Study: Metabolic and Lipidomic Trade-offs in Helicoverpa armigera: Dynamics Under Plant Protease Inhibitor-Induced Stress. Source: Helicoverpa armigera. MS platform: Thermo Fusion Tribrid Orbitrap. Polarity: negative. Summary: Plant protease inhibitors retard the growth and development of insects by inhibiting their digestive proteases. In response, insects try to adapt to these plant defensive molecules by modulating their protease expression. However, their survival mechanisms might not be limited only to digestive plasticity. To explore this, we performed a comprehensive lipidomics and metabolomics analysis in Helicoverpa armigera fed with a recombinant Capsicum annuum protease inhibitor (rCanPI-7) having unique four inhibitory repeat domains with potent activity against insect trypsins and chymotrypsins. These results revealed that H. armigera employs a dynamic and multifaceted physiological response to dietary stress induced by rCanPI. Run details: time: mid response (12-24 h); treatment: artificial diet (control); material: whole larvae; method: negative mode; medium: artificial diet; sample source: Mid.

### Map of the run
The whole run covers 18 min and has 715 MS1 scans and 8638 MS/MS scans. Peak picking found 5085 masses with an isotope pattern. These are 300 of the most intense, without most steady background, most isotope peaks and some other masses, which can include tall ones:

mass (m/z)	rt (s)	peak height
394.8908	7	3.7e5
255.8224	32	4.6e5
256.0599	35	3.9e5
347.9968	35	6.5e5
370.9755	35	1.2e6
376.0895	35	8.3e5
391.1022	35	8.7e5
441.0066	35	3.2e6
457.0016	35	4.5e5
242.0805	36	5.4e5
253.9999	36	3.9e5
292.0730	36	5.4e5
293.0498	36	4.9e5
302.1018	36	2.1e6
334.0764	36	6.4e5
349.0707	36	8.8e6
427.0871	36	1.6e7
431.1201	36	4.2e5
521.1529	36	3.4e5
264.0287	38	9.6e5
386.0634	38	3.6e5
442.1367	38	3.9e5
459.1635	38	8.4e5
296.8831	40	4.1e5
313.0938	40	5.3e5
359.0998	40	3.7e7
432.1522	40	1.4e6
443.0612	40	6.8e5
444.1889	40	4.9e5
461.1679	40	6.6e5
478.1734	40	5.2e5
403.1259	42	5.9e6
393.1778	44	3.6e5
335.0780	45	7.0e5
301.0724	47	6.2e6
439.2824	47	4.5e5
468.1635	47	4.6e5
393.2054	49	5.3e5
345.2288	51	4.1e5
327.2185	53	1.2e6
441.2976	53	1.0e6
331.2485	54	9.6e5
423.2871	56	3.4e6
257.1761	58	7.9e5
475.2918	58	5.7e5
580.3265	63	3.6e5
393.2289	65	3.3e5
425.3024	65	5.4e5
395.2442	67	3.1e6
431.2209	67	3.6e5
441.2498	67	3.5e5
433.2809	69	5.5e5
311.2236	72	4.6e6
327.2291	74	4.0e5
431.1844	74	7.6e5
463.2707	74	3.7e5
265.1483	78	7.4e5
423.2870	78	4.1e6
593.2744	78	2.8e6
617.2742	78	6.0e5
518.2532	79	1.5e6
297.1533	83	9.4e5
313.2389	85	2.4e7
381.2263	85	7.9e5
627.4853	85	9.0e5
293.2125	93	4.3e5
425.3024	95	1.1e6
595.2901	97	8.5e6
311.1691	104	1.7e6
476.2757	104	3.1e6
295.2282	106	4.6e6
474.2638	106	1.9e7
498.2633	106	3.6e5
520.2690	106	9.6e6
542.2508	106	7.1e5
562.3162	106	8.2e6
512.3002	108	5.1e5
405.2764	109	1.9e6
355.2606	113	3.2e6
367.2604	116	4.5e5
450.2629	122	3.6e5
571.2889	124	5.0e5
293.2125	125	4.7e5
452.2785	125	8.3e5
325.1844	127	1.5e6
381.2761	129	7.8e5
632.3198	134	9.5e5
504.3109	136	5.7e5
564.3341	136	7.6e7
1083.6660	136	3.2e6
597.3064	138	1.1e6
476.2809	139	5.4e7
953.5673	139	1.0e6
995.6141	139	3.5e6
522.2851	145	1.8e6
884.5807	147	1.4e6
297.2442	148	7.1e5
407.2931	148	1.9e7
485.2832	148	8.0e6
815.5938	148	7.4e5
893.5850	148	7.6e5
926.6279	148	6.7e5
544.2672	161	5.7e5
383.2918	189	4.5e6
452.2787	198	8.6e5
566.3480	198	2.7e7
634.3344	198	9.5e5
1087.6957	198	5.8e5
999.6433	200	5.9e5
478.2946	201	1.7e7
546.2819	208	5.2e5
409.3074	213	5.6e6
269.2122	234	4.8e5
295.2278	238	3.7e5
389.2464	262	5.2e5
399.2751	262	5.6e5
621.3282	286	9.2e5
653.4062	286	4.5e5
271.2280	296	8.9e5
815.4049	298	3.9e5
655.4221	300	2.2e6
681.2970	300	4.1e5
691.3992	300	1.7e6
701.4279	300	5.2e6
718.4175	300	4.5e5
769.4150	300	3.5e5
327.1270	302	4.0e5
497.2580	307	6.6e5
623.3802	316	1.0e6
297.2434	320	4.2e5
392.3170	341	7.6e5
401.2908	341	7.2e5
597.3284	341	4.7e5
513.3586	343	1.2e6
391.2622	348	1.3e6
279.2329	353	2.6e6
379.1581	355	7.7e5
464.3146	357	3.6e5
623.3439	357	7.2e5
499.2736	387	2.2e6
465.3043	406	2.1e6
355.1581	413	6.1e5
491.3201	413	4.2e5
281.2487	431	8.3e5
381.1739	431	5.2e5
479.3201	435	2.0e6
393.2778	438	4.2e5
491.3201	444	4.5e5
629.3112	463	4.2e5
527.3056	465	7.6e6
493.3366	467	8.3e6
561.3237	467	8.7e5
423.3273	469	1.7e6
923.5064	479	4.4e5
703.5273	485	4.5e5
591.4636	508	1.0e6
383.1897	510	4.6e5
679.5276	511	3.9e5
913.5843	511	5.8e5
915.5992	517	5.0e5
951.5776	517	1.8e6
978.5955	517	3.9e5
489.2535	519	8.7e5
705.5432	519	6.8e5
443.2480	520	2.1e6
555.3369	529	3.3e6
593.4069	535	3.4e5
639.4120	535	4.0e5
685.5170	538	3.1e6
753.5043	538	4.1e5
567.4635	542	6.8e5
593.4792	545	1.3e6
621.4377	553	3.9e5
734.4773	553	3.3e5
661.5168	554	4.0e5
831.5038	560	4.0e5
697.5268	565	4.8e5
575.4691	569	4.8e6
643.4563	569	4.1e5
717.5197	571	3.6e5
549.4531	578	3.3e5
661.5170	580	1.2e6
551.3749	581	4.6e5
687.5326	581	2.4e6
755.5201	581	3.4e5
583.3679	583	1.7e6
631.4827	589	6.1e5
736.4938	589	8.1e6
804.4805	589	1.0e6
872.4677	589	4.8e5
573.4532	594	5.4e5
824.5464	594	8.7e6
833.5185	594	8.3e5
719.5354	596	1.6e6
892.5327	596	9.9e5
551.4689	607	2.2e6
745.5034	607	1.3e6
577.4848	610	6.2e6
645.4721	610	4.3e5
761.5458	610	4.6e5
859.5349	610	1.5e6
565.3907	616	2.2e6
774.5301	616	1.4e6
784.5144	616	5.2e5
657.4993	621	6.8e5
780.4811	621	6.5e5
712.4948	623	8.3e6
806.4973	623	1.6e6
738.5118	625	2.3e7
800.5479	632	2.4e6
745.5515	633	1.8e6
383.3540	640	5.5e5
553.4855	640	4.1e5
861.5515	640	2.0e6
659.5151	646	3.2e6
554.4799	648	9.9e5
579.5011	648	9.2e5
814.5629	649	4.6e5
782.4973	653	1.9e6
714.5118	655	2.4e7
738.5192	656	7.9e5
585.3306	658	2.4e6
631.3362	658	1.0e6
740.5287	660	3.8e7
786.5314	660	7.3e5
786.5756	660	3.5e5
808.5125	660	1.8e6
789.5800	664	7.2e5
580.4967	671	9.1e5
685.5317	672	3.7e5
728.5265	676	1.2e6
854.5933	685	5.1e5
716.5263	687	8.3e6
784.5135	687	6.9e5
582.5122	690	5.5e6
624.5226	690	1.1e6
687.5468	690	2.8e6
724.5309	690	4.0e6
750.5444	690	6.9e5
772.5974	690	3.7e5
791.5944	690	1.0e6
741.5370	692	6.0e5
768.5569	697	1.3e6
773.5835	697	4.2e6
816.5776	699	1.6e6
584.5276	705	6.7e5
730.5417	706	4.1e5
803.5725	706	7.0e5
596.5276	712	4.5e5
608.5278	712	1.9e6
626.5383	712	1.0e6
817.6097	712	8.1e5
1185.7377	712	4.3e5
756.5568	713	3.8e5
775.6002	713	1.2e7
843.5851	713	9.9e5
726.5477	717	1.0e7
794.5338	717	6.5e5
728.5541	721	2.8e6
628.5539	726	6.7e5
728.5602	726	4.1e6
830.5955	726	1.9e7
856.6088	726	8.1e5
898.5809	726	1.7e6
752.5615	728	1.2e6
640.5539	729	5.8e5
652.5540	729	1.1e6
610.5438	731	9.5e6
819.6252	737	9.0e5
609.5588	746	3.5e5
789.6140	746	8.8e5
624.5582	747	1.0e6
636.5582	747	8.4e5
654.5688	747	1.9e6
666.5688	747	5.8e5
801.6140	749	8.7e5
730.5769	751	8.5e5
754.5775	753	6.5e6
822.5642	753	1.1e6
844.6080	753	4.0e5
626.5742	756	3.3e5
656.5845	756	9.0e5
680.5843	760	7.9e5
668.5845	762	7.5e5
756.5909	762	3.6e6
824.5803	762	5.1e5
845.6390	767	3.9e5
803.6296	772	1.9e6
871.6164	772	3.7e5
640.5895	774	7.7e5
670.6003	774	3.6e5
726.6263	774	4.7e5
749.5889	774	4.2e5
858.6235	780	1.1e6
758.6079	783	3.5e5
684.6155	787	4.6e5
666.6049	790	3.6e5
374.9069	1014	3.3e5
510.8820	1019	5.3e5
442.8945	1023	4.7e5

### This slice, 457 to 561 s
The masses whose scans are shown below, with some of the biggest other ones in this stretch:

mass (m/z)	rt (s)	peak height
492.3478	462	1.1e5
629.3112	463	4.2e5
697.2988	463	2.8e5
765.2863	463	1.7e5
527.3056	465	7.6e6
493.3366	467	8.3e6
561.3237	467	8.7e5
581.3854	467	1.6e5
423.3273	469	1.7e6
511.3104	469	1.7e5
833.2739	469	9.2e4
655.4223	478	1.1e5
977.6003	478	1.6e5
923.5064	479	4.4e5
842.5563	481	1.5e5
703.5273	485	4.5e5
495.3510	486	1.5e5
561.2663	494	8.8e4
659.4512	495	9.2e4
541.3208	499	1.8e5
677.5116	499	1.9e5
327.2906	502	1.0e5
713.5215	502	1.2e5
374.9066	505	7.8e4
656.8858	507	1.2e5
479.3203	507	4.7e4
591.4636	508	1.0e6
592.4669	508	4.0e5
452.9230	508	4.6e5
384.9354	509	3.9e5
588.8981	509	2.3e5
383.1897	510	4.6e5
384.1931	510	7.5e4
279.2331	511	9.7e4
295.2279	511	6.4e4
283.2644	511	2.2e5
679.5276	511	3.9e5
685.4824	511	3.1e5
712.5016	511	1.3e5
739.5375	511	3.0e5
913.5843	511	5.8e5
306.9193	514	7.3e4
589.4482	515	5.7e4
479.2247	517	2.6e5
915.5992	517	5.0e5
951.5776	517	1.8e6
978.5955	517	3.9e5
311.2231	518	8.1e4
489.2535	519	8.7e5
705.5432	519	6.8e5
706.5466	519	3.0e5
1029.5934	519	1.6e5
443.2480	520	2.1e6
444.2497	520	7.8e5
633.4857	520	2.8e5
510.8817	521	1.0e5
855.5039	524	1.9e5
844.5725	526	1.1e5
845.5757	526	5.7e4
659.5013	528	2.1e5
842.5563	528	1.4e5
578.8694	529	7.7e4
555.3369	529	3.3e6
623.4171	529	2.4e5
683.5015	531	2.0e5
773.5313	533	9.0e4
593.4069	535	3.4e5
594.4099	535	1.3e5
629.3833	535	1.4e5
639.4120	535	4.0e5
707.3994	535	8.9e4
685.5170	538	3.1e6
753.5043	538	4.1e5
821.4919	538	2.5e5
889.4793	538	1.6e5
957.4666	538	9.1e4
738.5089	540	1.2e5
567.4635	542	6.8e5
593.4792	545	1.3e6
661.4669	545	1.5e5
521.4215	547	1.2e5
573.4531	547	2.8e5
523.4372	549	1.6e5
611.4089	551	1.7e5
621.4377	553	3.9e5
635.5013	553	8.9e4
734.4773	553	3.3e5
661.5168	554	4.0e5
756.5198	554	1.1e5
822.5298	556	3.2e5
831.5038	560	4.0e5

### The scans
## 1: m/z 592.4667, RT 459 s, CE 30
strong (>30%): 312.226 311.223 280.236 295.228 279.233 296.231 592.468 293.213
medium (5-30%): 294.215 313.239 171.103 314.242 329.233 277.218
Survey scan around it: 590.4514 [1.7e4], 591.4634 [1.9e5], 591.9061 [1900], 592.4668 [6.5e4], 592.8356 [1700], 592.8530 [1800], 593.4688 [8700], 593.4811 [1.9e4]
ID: C36H63O6-; most likely C36H64O6 as [M-H]-. No structure assigned. The selected precursor is its M+1 isotope peak. Estimated probability 0.77.

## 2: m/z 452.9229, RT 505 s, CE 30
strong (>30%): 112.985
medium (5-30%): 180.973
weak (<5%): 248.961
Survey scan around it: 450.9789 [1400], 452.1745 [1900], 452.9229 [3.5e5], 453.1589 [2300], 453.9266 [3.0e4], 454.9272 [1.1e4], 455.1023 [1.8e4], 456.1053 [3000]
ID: Reads as salt cluster ion (C7H7O14Na6-). Estimated probability 0.96.

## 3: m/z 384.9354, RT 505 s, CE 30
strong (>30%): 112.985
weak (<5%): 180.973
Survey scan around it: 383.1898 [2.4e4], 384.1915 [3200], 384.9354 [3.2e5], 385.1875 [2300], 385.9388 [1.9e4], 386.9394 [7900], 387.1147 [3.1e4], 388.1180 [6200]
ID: Reads as salt cluster ion (C6O6F9Na2-). Estimated probability 0.96.

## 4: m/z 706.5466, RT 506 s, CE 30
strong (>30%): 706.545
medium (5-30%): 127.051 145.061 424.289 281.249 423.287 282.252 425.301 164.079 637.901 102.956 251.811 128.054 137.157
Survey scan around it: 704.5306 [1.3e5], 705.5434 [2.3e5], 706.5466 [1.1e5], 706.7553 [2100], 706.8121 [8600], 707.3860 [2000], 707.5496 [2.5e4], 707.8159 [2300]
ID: No confident formula. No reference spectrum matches.

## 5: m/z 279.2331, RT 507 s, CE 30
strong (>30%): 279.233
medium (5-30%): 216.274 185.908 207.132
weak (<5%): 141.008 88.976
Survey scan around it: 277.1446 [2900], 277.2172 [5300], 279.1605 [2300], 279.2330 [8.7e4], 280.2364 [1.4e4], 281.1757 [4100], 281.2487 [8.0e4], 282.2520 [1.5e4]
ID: Tentative composition C18H31O2-.

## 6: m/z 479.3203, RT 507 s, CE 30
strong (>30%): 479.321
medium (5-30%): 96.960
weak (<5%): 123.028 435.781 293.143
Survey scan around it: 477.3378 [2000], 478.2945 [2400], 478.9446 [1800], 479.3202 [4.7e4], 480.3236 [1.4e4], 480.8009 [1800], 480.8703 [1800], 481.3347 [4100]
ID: [M-H]- of C28H48O4S; a weak lead is CC(C)C(C)CCC(C)C1CCC2C3CC=C4CC(OS(=O)(=O)O)CCC4(C)C3CCC12C or something close to it. Estimated probability 0.67. Likely class: Steroids and steroid derivatives.
Ranked candidates for C28H48O4S [M-H]-: CC(C)C(C)CCC(C)C1CCC2C3CC=C4CC(OS(=O)(=O)O)CCC4(C)C3CCC12C, p=28%; C=C(CCC(C)C1CCC2C3CCC4CC(OS(=O)(=O)O)CCC4(C)C3CCC12C)C(C)C, p=5%; not listed, p=67%
Peak assignments: 96.960 HO4S-; 123.028 C7H7S-; 479.321 precursor

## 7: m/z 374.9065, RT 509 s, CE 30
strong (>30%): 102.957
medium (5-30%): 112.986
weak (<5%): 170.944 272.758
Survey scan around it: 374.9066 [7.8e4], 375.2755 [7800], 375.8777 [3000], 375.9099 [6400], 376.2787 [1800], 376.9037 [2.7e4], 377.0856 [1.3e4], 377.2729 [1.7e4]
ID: Reads as salt cluster ion (C5H5O10ClNa5-). Estimated probability 0.97.

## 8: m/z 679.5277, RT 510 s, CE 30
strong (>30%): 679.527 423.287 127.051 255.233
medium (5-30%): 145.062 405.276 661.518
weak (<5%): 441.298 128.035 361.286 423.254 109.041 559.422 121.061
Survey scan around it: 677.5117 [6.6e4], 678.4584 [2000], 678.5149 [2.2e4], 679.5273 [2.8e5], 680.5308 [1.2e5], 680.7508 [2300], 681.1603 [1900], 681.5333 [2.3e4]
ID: Composition C39H71N2O7-; not identified further. Estimated probability 0.97. Likely class: Carboxylic acids and derivatives.
Peak assignments: 109.041 C5H5N2O-; 127.051 C5H7N2O2-; 128.035 C5H6NO3-; 145.062 C5H9N2O3-; 255.233 C16H31O2-; 361.286 C22H37N2O2-; 405.276 C23H37N2O4-; 423.287 C23H39N2O5-; 441.298 C23H41N2O6-; 661.518 C39H69N2O6- (H2O lost); 679.527 precursor

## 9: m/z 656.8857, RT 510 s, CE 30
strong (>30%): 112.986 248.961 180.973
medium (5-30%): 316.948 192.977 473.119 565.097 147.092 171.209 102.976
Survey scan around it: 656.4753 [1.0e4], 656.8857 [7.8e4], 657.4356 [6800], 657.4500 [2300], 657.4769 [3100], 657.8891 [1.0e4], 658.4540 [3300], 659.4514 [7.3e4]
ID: Likely inorganic or metal-containing ion. Estimated probability 0.80.

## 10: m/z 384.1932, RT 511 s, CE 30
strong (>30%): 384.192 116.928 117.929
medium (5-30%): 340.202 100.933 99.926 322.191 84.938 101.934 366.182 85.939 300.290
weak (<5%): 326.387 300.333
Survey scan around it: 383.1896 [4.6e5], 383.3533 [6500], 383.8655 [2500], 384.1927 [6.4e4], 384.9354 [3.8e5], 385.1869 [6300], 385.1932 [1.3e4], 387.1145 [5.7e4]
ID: Losses from the precursor: H2O to 366.182, CO2 to 340.202. No confident formula. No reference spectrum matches.

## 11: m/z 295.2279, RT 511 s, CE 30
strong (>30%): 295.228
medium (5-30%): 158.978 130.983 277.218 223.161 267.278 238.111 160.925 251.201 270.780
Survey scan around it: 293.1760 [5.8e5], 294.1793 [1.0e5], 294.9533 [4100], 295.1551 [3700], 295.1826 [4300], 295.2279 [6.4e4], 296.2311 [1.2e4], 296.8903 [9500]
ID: Composition C18H31O3-; not identified further.

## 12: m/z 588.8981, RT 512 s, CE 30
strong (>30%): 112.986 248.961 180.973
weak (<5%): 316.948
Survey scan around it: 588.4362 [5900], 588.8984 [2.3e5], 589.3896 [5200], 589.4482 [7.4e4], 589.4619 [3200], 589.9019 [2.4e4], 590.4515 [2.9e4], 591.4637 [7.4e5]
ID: Likely inorganic or metal-containing ion. Estimated probability 0.80.

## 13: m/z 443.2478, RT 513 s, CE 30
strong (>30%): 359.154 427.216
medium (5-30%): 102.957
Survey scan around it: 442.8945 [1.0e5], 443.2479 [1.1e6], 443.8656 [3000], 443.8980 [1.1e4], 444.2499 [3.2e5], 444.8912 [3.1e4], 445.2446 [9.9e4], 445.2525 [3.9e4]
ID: Ranked ion formulas (unconfirmed): C23H39O6S- 0.50. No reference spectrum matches.

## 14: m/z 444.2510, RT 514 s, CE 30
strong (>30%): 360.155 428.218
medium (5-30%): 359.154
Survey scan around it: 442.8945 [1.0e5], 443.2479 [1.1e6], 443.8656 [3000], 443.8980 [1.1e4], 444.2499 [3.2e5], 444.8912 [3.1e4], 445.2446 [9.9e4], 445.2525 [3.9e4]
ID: Ranked ion formulas (unconfirmed): C24H34N3O5- 0.69. The first would be C24H35N3O5 as [M-H]-. Under C24H34N3O5-: peaks explained: 428.218 C23H30N3O5-, 360.155 C18H22N3O5-. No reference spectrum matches.

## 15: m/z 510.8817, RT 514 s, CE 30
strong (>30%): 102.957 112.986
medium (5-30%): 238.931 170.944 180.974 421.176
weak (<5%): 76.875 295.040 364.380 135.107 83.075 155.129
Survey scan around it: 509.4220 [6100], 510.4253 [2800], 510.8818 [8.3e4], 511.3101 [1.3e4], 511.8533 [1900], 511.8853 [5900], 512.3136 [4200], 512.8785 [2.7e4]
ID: Likely inorganic or metal-containing ion. Estimated probability 0.80.

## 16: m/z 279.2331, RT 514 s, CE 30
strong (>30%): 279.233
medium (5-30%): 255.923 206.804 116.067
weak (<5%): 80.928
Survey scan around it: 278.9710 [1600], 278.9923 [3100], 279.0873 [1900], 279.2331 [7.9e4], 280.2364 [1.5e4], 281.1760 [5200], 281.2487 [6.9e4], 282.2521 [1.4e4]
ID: Tentative composition C18H31O2-. May be an in-source fragment.

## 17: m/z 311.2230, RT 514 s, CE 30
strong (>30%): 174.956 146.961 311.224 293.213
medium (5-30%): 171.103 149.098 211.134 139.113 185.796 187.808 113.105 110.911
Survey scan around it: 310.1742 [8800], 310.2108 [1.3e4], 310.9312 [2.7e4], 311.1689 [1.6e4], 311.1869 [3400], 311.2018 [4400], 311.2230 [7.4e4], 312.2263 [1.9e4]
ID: Tentative composition C18H31O4-.

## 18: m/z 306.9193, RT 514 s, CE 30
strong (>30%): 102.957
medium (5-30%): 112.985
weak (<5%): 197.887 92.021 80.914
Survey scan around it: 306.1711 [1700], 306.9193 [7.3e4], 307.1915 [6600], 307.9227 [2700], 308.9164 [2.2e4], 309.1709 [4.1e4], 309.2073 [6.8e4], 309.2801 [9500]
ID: Reads as salt cluster ion (C4H4O8ClNa4-). Estimated probability 0.97.

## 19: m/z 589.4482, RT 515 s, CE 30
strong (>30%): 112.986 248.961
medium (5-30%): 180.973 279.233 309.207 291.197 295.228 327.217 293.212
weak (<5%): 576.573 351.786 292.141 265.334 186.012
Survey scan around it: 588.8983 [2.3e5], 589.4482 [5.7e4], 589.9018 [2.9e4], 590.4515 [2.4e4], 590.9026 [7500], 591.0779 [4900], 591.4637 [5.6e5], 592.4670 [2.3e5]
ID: Tentative composition C34H62NaO6-. This ion alone may not settle the call. Estimated probability 0.73. The spectrum may be mixed.
Peak assignments: 112.986 C2H2NaO4-; 279.233 C18H31O2-; 291.197 C18H27O3-; 293.212 C18H29O3-; 295.228 C18H31O3-; 309.207 C18H29O4-; 327.217 C18H31O5-

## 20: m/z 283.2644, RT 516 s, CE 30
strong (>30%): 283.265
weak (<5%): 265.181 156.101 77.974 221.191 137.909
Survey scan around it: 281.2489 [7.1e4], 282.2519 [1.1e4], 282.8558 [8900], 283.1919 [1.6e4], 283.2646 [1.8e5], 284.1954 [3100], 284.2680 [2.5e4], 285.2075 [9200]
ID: Composition C18H35O2-; not identified further.

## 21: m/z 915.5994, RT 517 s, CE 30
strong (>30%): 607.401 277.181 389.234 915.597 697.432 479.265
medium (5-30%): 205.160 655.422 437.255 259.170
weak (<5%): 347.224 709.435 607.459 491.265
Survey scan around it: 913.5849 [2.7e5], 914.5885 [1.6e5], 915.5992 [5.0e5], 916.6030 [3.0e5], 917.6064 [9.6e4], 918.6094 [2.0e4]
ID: Tentatively CC(C)(C)c1cc(CCC(=O)OCC(CO)(COC(=O)CCc2cc(C(C)(C)C)c(O)c(C(C)(C)C)c2)COC(=O)CCc2cc(C(C)(C)C)c(O)c(C(C)(C)C)c2)cc(C(C)(C)C)c1O (C56H84O10, [M-H]-). Estimated probability 0.62.
Ranked candidates for C56H84O10 [M-H]-: CC(C)(C)c1cc(CCC(=O)OCC(CO)(COC(=O)CCc2cc(C(C)(C)C)c(O)c(C(C)(C)C)c2)COC(=O)CCc2cc(C(C)(C)C)c(O)c(C(C)(C)C)c2)cc(C(C)(C)C)c1O, p=62%; not listed, p=38%
Peak assignments: 205.160 C14H21O-; 259.170 C17H23O2-; 277.181 C17H25O3-; 347.224 C21H31O4-; 389.234 C23H33O5-; 437.255 C24H37O7-; 479.265 C26H39O8-; 607.401 C38H55O6-; 655.422 C39H59O8-; 697.432 C41H61O9-; 709.435 C42H61O9-; 915.597 precursor

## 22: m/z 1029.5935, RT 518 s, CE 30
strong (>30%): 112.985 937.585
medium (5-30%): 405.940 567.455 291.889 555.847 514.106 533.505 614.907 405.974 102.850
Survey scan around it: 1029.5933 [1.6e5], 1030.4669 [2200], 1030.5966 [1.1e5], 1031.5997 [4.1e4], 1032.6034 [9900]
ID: Elutes with scan 21, and together they fit one molecule, C56H84O10, as [M-H]- there and [M+CF3COO]- here. That would make the ion C58H84F3O12-.
Peak assignments: 112.985 C2F3O2-; 567.455 C41H59O-

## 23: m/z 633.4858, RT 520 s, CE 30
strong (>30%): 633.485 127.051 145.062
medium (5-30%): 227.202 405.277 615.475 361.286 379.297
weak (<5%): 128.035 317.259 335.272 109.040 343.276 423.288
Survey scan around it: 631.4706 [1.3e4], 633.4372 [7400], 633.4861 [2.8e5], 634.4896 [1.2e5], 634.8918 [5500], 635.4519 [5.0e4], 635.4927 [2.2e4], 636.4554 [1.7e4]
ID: Composition C37H65N2O6-; not identified further. Estimated probability 0.96. Likely class: Carboxylic acids and derivatives.
Peak assignments: 109.040 C5H5N2O-; 127.051 C5H7N2O2-; 128.035 C5H6NO3-; 145.062 C5H9N2O3-; 227.202 C14H27O2-; 317.259 C20H33N2O-; 335.272 C20H35N2O2-; 343.276 C22H35N2O-; 361.286 C22H37N2O2-; 379.297 C22H39N2O3-; 405.277 C23H37N2O4-; 423.288 C23H39N2O5-; 615.475 C37H63N2O5- (H2O lost); 633.485 precursor

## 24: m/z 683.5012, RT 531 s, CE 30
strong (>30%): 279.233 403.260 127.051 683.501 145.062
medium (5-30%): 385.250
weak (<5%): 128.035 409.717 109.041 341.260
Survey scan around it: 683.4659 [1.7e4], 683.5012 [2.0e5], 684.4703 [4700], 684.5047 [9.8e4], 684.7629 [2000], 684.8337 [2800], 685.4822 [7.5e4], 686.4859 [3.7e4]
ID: Composition C41H67N2O6-; not identified further. Estimated probability 0.98. Likely class: Carboxylic acids and derivatives.
Peak assignments: 127.051 C5H7N2O2-; 128.035 C5H6NO3-; 145.062 C5H9N2O3-; 279.233 C18H31O2-; 385.250 C23H33N2O3-; 403.260 C23H35N2O4-; 683.501 precursor

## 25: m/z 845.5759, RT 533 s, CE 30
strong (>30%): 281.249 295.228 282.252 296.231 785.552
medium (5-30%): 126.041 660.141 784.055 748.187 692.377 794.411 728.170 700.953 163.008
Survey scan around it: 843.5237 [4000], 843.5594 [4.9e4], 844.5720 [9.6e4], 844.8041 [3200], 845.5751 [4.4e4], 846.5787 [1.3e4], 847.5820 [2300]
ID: Composition C45H83NO11P-; not identified further. The selected precursor is its M+1 isotope peak.

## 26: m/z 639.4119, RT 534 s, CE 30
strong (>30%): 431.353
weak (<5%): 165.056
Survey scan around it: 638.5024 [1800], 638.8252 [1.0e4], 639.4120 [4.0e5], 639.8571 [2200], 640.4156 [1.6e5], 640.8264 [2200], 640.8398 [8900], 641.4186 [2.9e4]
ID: Composition C35H59O10-; not identified further. Estimated probability 0.99.
Peak assignments: 431.353 C28H47O3-

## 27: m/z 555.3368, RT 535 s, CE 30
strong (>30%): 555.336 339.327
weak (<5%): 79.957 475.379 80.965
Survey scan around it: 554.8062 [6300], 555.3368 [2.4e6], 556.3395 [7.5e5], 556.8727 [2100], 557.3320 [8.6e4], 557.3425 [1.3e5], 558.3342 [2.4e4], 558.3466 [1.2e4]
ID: C30H51O7S-; most likely C30H52O7S as [M-H]-. No structure assigned. Estimated probability 0.95.
Peak assignments: 339.327 C22H43O2-; 555.336 precursor

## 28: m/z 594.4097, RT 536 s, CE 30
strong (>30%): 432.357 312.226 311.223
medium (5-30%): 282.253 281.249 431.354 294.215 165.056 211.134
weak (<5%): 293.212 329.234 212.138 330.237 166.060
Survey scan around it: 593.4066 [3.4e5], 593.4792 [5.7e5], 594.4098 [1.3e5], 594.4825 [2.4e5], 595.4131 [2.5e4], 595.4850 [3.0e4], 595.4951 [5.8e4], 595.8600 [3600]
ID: Tentative composition C34H57O8-. The selected precursor is its M+1 isotope peak. The spectrum may be mixed.

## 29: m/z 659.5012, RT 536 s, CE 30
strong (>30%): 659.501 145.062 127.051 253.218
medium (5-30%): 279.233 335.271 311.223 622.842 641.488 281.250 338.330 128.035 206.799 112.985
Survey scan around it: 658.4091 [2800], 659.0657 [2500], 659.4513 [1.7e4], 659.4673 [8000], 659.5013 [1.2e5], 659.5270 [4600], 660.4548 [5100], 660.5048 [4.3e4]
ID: C39H67N2O6-; most likely C39H68N2O6 as [M-H]-. No structure assigned. Estimated probability 0.83.
Ranked candidates for C39H68N2O6 [M-H]-: CCCCCC=CCC=CCCCCCCCC(=O)OC(C=CCCCCCC)CCCCCCC(=O)NC(CCC(N)=O)C(=O)O (in silico), p=15%; CCCCCC=CCC=CC(CCCCCCC(=O)NC(CCC(N)=O)C(=O)O)OC(=O)CCCCCCCC=CCCCCCC (in silico), p=6%; not listed, p=79%
Peak assignments: 127.051 C5H7N2O2-; 128.035 C5H6NO3-; 145.062 C5H9N2O3-; 253.218 C16H29O2-; 279.233 C18H31O2-; 311.223 C18H31O4-; 335.271 C20H35N2O2-; 641.488 C39H65N2O5- (H2O lost); 659.501 precursor

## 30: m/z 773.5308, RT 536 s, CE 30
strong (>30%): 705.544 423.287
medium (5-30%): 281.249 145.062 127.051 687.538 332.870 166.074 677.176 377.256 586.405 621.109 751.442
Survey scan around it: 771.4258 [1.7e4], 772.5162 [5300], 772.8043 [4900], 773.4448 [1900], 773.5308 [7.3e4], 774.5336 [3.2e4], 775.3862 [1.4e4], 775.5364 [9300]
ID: Tentative composition C42H74N2NaO9-. This ion alone may not settle the call. Estimated probability 0.52.
Peak assignments: 127.051 C5H7N2O2-; 145.062 C5H9N2O3-; 281.249 C18H33O2-; 377.256 C19H37O7-; 705.544 C41H73N2O7- (CHNaO2 lost)

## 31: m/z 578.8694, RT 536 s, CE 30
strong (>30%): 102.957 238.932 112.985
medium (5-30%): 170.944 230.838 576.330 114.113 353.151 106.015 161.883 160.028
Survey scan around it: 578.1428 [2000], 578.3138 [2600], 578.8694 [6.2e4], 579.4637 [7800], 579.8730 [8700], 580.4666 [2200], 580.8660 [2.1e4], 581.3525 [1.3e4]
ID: Likely inorganic or metal-containing ion. Estimated probability 0.80.

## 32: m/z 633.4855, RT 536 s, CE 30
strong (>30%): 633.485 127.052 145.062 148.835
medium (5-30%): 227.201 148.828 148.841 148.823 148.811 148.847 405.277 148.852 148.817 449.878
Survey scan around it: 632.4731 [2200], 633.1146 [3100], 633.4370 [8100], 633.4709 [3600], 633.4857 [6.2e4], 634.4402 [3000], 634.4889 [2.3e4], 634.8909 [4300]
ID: Composition C37H65N2O6-; not identified further. A better scan would help confirm this.

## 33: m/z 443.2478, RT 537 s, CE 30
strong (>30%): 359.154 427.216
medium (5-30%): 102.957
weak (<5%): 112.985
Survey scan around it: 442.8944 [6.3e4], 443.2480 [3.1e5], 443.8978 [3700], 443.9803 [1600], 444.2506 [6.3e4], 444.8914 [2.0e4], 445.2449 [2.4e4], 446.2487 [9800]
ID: Ranked ion formulas (unconfirmed): C23H39O6S- 0.47. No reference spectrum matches.

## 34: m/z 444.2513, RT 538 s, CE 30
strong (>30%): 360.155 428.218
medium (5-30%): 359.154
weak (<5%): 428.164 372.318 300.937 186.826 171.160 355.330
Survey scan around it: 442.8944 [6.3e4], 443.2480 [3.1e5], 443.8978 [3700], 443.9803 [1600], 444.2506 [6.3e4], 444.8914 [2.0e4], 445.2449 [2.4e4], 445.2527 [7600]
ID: Ranked ion formulas (unconfirmed): C24H34N3O5- 0.68. The first would be C24H35N3O5 as [M-H]-. Under C24H34N3O5-: assigned product ions: 428.218 C23H30N3O5-, 360.155 C18H22N3O5-. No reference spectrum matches.

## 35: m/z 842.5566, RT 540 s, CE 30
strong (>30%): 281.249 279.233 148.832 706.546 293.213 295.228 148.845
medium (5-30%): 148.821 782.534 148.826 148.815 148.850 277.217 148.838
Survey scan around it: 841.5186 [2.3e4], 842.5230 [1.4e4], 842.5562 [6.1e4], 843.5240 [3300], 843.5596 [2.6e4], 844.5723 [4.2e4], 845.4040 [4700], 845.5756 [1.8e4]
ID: Likely the lipid PC 36:4;O (C44H80NO9P, [M+HCOO]-). Estimated probability 0.90.
Peak assignments: 277.217 C18H29O2-; 279.233 C18H31O2-; 281.249 C18H33O2-; 293.213 C18H29O3-; 295.228 C18H31O3-; 782.534 C43H77NO9P- (C2H4O2 lost)

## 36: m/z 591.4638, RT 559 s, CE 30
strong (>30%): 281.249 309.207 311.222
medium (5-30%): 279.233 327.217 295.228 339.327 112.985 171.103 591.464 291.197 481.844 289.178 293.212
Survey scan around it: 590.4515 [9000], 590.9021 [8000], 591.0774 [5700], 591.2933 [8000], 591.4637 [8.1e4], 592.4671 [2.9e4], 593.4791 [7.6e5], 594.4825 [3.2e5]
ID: Composition C36H63O6-; not identified further. Estimated probability 0.99. Likely class: Fatty Acyls.
Peak assignments: 171.103 C9H15O3-; 279.233 C18H31O2-; 281.249 C18H33O2-; 291.197 C18H27O3-; 293.212 C18H29O3-; 295.228 C18H31O3-; 309.207 C18H29O4-; 311.222 C18H31O4-; 327.217 C18H31O5-; 339.327 C22H43O2-; 591.464 precursor

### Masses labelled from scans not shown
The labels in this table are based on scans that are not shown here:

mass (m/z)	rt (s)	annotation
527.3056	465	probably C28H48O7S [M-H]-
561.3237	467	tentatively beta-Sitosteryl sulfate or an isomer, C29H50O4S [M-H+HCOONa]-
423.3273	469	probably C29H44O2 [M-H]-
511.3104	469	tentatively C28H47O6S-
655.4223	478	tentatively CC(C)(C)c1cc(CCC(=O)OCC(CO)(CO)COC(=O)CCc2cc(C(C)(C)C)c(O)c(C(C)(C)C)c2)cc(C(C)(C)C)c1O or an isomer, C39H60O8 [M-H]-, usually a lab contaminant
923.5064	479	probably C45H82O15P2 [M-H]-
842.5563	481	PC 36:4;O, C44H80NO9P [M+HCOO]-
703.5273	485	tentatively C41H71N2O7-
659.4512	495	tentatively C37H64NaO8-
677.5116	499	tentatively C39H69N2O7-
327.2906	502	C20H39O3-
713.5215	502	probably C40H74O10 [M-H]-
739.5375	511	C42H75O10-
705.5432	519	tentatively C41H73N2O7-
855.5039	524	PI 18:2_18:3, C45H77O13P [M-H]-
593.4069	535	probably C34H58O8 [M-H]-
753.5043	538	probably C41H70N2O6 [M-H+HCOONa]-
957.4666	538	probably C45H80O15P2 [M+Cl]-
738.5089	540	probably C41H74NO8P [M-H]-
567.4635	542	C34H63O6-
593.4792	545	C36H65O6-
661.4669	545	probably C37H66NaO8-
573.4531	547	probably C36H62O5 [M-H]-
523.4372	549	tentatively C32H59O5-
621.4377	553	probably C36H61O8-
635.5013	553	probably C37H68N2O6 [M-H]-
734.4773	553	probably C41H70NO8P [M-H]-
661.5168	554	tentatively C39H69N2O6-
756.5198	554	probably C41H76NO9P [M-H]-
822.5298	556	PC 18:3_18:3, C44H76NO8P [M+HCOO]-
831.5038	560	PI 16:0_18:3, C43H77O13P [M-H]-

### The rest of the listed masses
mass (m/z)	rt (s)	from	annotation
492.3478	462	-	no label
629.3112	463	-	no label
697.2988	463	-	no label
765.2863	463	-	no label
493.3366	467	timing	probably [M-H]- of the molecule that gives 561.3237 (tentatively beta-Sitosteryl sulfate or an isomer)
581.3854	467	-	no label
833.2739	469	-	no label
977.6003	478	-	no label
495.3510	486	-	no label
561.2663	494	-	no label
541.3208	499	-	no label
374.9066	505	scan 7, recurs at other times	probably a salt cluster ion (perhaps background, or a peak's tail)
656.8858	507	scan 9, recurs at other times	probably an inorganic or metal-containing ion (perhaps background, or a peak's tail)
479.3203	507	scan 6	tentatively CC(C)C(C)CCC(C)C1CCC2C3CC=C4CC(OS(=O)(=O)O)CCC4(C)C3CCC12C or an isomer, C28H48O4S [M-H]-
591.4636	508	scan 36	C36H63O6-
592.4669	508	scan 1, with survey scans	probably an isotope peak of 591.4636
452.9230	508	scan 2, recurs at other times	probably a salt cluster ion (perhaps background, or a peak's tail)
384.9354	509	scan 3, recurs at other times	probably a salt cluster ion (perhaps background, or a peak's tail)
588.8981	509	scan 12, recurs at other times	probably an inorganic or metal-containing ion (perhaps background, or a peak's tail)
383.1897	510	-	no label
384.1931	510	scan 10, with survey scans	probably an isotope peak of 383.1897
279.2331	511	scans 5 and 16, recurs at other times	tentatively C18H31O2- (perhaps background, or a peak's tail)
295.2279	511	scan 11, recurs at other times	probably C18H31O3- (perhaps background, or a peak's tail)
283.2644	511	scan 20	probably C18H35O2-
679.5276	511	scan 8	C39H71N2O7-
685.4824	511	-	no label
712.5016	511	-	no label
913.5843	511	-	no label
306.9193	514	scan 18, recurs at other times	probably a salt cluster ion (perhaps background, or a peak's tail)
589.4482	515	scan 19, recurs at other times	tentatively C34H62NaO6- (the spectrum may be mixed) (perhaps background, or a peak's tail)
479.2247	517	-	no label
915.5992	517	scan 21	tentatively CC(C)(C)c1cc(CCC(=O)OCC(CO)(COC(=O)CCc2cc(C(C)(C)C)c(O)c(C(C)(C)C)c2)COC(=O)CCc2cc(C(C)(C)C)c(O)c(C(C)(C)C)c2)cc(C(C)(C)C)c1O, C56H84O10 [M-H]-, usually a lab contaminant
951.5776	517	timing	probably [M+Cl]- of the molecule that gives 915.5992 (C56H84O10), usually a lab contaminant
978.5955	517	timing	probably [M+NO3]- of the molecule that gives 915.5992 (C56H84O10), usually a lab contaminant
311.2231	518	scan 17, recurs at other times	tentatively C18H31O4- (perhaps background, or a peak's tail)
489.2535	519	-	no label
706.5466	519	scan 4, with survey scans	probably an isotope peak of 705.5432
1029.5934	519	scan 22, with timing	probably [M+CF3COO]- of the molecule that gives 915.5992 (C56H84O10), usually a lab contaminant
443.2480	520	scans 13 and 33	no label
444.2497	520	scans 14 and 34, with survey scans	probably an isotope peak of 443.2480
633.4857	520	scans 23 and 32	C37H65N2O6-
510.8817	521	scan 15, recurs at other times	probably an inorganic or metal-containing ion (perhaps background, or a peak's tail)
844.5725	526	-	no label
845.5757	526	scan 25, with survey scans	probably an isotope peak of 844.5725
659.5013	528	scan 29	probably C39H68N2O6 [M-H]-
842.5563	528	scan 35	likely PC 36:4;O, C44H80NO9P [M+HCOO]-
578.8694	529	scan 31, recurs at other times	probably an inorganic or metal-containing ion (perhaps background, or a peak's tail)
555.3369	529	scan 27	probably C30H52O7S [M-H]-
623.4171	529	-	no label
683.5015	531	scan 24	C41H67N2O6-
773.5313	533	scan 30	tentatively C42H74N2NaO9-
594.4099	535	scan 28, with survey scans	probably an isotope peak of 593.4069
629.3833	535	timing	probably [M+Cl]- of the molecule that gives 593.4069 (C34H58O8)
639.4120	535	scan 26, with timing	probably [M+HCOO]- of the molecule that gives 593.4069 (C34H58O8)
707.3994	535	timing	probably [M+CF3COO]- of the molecule that gives 593.4069 (C34H58O8)
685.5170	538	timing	probably [M-H]- of the molecule that gives 753.5043 (C41H70N2O6)
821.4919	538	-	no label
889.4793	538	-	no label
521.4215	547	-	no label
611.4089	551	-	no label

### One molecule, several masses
- At 467 s, 2 masses probably come from one molecule, tentatively beta-Sitosteryl sulfate or an isomer (C29H50O4S): 561.3237 [M-H+HCOONa]- and 493.3366 [M-H]-.
- At 517 s, 4 masses probably come from one molecule, tentatively CC(C)(C)c1cc(CCC(=O)OCC(CO)(COC(=O)CCc2cc(C(C)(C)C)c(O)c(C(C)(C)C)c2)COC(=O)CCc2cc(C(C)(C)C)c(O)c(C(C)(C)C)c2)cc(C(C)(C)C)c1O (C56H84O10), usually a lab contaminant: 915.5992 [M-H]-, 951.5776 [M+Cl]-, 978.5955 [M+NO3]- and 1029.5934 [M+CF3COO]-.
- At 535 s, 4 masses probably come from one molecule, C34H58O8: 593.4069 [M-H]-, 639.4120 [M+HCOO]-, 629.3833 [M+Cl]- and 707.3994 [M+CF3COO]-.
- At 538 s, 2 masses probably come from one molecule, C41H70N2O6: 753.5043 [M-H+HCOONa]- and 685.5170 [M-H]-.